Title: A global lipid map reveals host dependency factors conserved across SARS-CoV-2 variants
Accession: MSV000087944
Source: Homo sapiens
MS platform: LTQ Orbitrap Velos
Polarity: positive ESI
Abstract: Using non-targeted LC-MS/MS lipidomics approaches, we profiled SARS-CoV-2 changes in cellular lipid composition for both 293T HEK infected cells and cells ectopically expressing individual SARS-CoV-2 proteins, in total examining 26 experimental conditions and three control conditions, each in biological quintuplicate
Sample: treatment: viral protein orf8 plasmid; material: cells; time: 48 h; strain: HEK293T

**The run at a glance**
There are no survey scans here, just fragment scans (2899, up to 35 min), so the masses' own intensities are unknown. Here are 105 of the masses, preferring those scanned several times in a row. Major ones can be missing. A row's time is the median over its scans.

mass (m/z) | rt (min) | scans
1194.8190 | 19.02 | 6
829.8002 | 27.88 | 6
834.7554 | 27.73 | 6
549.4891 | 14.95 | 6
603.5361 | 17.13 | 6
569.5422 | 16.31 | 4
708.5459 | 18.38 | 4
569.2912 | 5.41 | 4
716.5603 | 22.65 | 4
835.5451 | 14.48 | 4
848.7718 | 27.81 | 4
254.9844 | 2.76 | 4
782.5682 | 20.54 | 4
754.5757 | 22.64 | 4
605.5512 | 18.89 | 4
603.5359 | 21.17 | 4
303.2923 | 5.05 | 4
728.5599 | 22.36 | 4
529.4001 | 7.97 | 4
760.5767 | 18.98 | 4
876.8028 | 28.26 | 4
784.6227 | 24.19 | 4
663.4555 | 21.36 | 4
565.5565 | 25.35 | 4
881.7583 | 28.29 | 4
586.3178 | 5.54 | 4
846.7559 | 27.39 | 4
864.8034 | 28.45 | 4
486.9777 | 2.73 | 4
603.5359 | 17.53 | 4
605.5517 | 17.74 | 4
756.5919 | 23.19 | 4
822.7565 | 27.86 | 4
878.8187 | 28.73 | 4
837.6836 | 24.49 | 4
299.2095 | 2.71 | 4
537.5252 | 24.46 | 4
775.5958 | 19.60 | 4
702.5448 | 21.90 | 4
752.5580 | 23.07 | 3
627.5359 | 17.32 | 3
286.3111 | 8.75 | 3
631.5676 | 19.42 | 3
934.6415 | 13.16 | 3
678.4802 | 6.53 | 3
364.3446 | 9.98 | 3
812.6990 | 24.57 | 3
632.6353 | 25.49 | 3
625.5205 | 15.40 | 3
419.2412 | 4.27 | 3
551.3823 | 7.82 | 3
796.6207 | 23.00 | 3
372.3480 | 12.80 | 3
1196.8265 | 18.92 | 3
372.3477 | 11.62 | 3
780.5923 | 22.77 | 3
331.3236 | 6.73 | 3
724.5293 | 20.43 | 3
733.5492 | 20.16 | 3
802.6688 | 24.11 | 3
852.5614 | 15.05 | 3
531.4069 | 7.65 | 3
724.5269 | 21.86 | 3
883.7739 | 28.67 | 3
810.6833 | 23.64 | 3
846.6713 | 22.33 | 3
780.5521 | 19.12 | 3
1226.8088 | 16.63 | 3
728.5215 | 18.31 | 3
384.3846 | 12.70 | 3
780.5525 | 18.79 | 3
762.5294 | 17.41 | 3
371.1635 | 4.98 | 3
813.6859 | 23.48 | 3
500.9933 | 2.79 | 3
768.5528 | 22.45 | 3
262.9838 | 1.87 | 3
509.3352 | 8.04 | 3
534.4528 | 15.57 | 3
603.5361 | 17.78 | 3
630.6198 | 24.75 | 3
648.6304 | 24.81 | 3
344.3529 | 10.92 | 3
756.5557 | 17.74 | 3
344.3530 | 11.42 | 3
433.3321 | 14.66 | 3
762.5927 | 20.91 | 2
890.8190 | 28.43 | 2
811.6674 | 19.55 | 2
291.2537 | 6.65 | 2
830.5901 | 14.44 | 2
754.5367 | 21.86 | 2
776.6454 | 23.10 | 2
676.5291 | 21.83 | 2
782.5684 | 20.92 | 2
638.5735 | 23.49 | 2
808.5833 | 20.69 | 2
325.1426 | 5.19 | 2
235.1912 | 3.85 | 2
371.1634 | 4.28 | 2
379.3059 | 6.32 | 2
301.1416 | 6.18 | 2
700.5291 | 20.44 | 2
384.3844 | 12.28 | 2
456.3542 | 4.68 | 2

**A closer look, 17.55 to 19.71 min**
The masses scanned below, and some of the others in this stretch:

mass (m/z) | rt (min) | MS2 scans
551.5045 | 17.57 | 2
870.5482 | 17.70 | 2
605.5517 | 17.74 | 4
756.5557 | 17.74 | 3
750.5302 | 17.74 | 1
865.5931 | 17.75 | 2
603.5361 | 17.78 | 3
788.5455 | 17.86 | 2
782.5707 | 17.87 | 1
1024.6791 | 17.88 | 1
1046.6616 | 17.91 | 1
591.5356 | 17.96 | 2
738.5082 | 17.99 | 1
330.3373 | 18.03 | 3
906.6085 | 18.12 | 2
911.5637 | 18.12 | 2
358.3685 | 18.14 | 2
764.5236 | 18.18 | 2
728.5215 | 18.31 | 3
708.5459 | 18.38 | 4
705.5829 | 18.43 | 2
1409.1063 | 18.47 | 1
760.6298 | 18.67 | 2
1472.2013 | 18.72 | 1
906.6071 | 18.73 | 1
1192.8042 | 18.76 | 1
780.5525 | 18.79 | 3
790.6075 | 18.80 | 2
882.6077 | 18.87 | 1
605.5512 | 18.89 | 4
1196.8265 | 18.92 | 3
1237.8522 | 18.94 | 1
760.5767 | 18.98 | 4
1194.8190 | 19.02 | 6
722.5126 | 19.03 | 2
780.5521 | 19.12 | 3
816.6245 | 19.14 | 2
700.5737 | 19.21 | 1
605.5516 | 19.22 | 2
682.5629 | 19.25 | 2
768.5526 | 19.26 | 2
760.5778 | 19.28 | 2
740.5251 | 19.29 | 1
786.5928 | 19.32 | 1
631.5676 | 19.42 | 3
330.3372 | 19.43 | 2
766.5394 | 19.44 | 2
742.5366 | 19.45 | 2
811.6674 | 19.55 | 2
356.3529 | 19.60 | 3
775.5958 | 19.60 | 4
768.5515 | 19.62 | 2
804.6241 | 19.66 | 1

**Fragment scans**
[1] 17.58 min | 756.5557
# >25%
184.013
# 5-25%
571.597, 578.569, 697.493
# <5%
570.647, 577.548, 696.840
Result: Best ion formula, uncertain: C42H79NO8P+.

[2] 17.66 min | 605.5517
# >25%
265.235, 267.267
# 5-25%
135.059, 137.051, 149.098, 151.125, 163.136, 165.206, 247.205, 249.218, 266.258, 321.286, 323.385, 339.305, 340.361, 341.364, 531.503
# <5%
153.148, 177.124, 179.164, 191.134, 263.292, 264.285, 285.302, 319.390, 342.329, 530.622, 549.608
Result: Composition C39H73O4+; not identified further. A better scan would help confirm this. Some main peaks are unassigned, so the spectrum may be mixed.

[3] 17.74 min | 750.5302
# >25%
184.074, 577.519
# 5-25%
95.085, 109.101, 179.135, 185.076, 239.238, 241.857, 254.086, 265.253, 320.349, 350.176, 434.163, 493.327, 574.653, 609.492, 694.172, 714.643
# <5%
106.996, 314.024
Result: [M+H]+ of PS 33:0, C39H76NO10P.
Peaks:
- m/z 95.085 C7H11+
- m/z 109.101 C8H13+
- m/z 184.074 C5H15NO4P+
- m/z 239.238 C16H31O+
- m/z 265.253 C18H33O+
- m/z 350.176 C22H24NO3+
- m/z 577.519 C37H69O4+

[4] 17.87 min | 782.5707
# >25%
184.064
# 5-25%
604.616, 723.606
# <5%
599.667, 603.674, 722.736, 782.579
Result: Best ion formula, uncertain: C44H81NO8P+.

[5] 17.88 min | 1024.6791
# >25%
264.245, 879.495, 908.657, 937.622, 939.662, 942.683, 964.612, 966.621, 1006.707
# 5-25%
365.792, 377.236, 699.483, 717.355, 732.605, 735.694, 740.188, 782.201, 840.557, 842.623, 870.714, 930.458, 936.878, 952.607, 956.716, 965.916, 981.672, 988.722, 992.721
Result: Best ion formula, uncertain: C52H98NO18+. A better scan would help confirm this.

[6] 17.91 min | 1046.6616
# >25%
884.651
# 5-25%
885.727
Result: Best ion formula, uncertain: C52H97NNaO18+. This ion alone may not settle the call.

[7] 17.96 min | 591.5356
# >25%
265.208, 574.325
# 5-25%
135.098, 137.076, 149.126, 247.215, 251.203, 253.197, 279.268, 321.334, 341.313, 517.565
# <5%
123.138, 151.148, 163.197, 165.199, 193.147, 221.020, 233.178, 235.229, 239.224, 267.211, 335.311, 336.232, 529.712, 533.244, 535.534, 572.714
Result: Best ion formula, uncertain: C38H71O4+. Some main peaks are unassigned, so the spectrum may be mixed.

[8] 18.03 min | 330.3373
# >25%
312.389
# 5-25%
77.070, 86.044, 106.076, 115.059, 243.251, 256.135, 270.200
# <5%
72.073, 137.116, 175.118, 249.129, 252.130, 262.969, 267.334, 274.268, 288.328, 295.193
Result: Best ion formula, uncertain: C20H44NO2+. Some main peaks are unassigned, so the spectrum may be mixed.

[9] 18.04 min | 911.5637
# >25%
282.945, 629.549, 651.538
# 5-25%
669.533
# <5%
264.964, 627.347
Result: Likely formula C47H85O13P ([M+Na]+, ion C47H85NaO13P+). A better scan would help confirm this.
Peaks:
- m/z 629.549 C39H74NaO4+
- m/z 651.538 C43H71O4+
- m/z 669.533 C39H73O8+

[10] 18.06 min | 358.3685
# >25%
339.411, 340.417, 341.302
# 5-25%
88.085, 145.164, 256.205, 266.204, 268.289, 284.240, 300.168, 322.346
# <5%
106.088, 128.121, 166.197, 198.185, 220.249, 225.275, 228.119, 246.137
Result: Best ion formula, uncertain: C22H48NO2+. Some main peaks are unassigned, so the spectrum may be mixed.

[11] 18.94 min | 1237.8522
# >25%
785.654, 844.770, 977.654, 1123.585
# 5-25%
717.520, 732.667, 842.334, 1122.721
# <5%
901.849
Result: Best ion formula, uncertain: C61H113N12O14+.
Possible structures for C61H109N11O14 [M+NH4]+ (probability):
- CCC1NC(=O)C(C(O)C(C)CC=CO)N(C)C(=O)C(C(C)C)N(C)C(=O)C(CC(C)C)N(C)C(=O)C(CC(C)(C)O)N(C)C(=O)C(C)NC(=O)C(C)NC(=O)C(CC(C)C)N(C)C(=O)C(C(C)C)NC(=O)C(CC(C)C)N(C)C(=O)CN(C)C1=O 0.20
- CC=CCC(C)C(O)C1C(=O)NC(C(C)O)C(=O)N(C)C(C)C(=O)N(C)C(C(C)O)C(=O)NC(CC(C)C)C(=O)N(C)C(CC(C)C)C(=O)NC(C)C(=O)NC(C)C(=O)N(C)C(CC(C)C)C(=O)NC(CC(C)C)C(=O)N(C)C(C(C)C)C(=O)N1C 0.03
- CC=CCC(C)C(O)C1C(=O)NC(C(C)O)C(=O)N(C)C(C)C(=O)N(C)C(C(C)OC)C(=O)NC(CC(C)C)C(=O)N(C)C(CC(C)C)C(=O)NC(C)C(=O)NC(C)C(=O)NC(CC(C)C)C(=O)NC(CC(C)C)C(=O)N(C)C(C(C)C)C(=O)N1C 0.03
- not listed 0.74

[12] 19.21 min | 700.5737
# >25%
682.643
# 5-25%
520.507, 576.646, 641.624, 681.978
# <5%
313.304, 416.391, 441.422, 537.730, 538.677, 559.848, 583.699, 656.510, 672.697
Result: Best ion formula, uncertain: C40H78NO8+. Some main peaks are unassigned, so the spectrum may be mixed.

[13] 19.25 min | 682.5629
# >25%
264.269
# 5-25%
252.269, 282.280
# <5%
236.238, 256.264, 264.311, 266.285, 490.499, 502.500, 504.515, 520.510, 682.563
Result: Probably HexCer 34:1;O2, C40H77NO8, as [M+H-H2O]+.
Peaks:
- m/z 252.269 C17H34N+
- m/z 264.269 C18H34N+
- m/z 282.280 C18H36NO+
- m/z 504.515 C34H66NO+
- m/z 682.563 C40H76NO7+ precursor

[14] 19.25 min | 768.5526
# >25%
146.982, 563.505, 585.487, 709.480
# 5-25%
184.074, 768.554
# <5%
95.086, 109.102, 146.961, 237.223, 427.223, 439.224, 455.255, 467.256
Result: Likely formula C41H80NO8P ([M+Na]+, ion C41H80NNaO8P+).
Peaks:
- m/z 146.982 C2H5NaO4P+
- m/z 563.505 C36H67O4+
- m/z 585.487 C36H66NaO4+
- m/z 709.480 C38H71NaO8P+ (C3H9N lost)
- m/z 768.554 C41H80NNaO8P+ precursor

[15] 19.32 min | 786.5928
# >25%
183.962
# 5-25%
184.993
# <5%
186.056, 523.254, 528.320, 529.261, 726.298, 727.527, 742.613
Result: Best ion formula, uncertain: C44H83NO8P+. What was isolated is the M+2 isotope of that ion.

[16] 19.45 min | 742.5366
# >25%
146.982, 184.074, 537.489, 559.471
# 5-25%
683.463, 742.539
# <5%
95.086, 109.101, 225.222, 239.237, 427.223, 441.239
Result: Best ion formula, uncertain: C39H78NNaO8P+.
Peaks:
- m/z 146.982 C2H5NaO4P+
- m/z 537.489 C34H65O4+
- m/z 559.471 C34H64NaO4+
- m/z 683.463 C36H69NaO8P+ (C3H9N lost)
- m/z 742.539 C39H78NNaO8P+ precursor

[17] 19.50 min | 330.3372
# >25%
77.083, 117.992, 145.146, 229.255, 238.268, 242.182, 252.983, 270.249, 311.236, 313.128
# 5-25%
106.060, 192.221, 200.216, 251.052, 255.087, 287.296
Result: Best ion formula, uncertain: C20H44NO2+. Some main peaks are unassigned, so the spectrum may be mixed.

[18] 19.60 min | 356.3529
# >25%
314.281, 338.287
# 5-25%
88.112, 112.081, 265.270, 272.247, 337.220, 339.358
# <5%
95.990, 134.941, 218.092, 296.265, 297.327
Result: Composition C22H46NO2+; not identified further. Some main peaks are unassigned, so the spectrum may be mixed.

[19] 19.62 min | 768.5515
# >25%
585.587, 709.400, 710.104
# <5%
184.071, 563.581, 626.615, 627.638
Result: Best ion formula, uncertain: C41H80NNaO8P+. A better scan would help confirm this. Some main peaks are unassigned, so the spectrum may be mixed.

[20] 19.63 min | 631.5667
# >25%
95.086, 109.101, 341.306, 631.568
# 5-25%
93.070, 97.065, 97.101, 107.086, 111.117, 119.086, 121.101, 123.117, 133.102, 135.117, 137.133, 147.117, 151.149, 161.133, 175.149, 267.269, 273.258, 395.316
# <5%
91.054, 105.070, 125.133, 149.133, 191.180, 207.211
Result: Likely formula C41H76O5 ([M+H-H2O]+, ion C41H75O4+).
Peaks:
- m/z 91.054 C7H7+
- m/z 93.070 C7H9+
- m/z 95.086 C7H11+
- m/z 97.065 C6H9O+
- m/z 97.101 C7H13+
- m/z 105.070 C8H9+
- m/z 107.086 C8H11+
- m/z 109.101 C8H13+
- m/z 111.117 C8H15+
- m/z 119.086 C9H11+
- m/z 121.101 C9H13+
- m/z 123.117 C9H15+
- m/z 133.102 C10H13+
- m/z 135.117 C10H15+
- m/z 137.133 C10H17+
- m/z 147.117 C11H15+
- m/z 149.133 C11H17+
- m/z 151.149 C11H19+
- m/z 161.133 C12H17+
- m/z 175.149 C13H19+
- m/z 191.180 C14H23+
- m/z 267.269 C18H35O+
- m/z 273.258 C20H33+
- m/z 341.306 C21H41O3+
- m/z 395.316 C24H43O4+
- m/z 631.568 C41H75O4+ precursor

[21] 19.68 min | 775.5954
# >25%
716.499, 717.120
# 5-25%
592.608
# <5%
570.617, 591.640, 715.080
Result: Best ion formula, uncertain: C42H84N2O8P+. A better scan would help confirm this. Some main peaks are unassigned, so the spectrum may be mixed.

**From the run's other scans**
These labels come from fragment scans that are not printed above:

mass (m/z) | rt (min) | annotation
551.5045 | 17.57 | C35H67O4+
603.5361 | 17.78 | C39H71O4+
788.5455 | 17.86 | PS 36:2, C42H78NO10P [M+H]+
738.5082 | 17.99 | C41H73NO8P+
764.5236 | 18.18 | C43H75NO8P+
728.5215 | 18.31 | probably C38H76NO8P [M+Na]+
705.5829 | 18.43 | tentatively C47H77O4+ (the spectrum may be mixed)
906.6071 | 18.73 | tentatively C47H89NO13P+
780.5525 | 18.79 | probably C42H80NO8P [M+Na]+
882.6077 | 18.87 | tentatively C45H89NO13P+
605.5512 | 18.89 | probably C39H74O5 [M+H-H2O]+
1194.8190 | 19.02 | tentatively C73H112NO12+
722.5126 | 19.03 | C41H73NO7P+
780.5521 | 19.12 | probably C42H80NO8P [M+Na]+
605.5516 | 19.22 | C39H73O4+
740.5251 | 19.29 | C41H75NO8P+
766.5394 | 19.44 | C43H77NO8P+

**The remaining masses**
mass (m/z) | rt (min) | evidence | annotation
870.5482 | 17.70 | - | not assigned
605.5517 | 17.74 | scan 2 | probably C39H73O4+ (the spectrum may be mixed)
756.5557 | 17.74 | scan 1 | tentatively C42H79NO8P+
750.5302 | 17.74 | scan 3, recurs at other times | PS 33:0, C39H76NO10P [M+H]+ (perhaps background, or a peak's tail)
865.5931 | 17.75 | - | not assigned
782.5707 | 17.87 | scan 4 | tentatively C44H81NO8P+
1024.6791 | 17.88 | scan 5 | tentatively C52H98NO18+
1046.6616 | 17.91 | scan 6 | tentatively C52H97NNaO18+
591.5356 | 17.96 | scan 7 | tentatively C38H71O4+ (the spectrum may be mixed)
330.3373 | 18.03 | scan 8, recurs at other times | tentatively C20H44NO2+ (the spectrum may be mixed) (perhaps background, or a peak's tail)
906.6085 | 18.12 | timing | probably [M+NH4]+ of the molecule that gives 911.5637 (C47H85O13P)
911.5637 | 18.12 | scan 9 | probably C47H85O13P [M+Na]+
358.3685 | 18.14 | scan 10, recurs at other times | tentatively C22H48NO2+ (the spectrum may be mixed) (perhaps background, or a peak's tail)
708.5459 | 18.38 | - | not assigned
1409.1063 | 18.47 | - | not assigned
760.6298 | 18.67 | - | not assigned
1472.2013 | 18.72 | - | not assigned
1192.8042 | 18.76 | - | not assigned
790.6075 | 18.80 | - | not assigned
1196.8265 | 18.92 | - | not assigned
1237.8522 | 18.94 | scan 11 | tentatively C61H113N12O14+
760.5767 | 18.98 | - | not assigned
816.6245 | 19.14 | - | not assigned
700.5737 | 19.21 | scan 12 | tentatively C40H78NO8+ (the spectrum may be mixed)
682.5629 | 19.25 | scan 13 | likely HexCer 34:1;O2, C40H77NO8 [M+H-H2O]+
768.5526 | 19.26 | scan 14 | probably C41H80NO8P [M+Na]+
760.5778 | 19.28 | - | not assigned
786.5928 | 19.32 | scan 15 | perhaps an isotope peak of C44H83NO8P+
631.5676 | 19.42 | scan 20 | probably C41H76O5 [M+H-H2O]+
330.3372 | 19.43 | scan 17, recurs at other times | tentatively C20H44NO2+ (the spectrum may be mixed) (perhaps background, or a peak's tail)
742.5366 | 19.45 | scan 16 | tentatively C39H78NNaO8P+
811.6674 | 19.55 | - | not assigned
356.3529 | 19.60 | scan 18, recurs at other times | probably C22H46NO2+ (the spectrum may be mixed) (perhaps background, or a peak's tail)
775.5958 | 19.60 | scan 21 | tentatively C42H84N2O8P+ (the spectrum may be mixed)
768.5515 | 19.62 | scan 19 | tentatively C41H80NNaO8P+ (the spectrum may be mixed)
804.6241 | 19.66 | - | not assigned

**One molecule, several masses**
- At 18.12 min, 2 masses probably come from one molecule, C47H85O13P: 911.5637 [M+Na]+ and 906.6085 [M+NH4]+.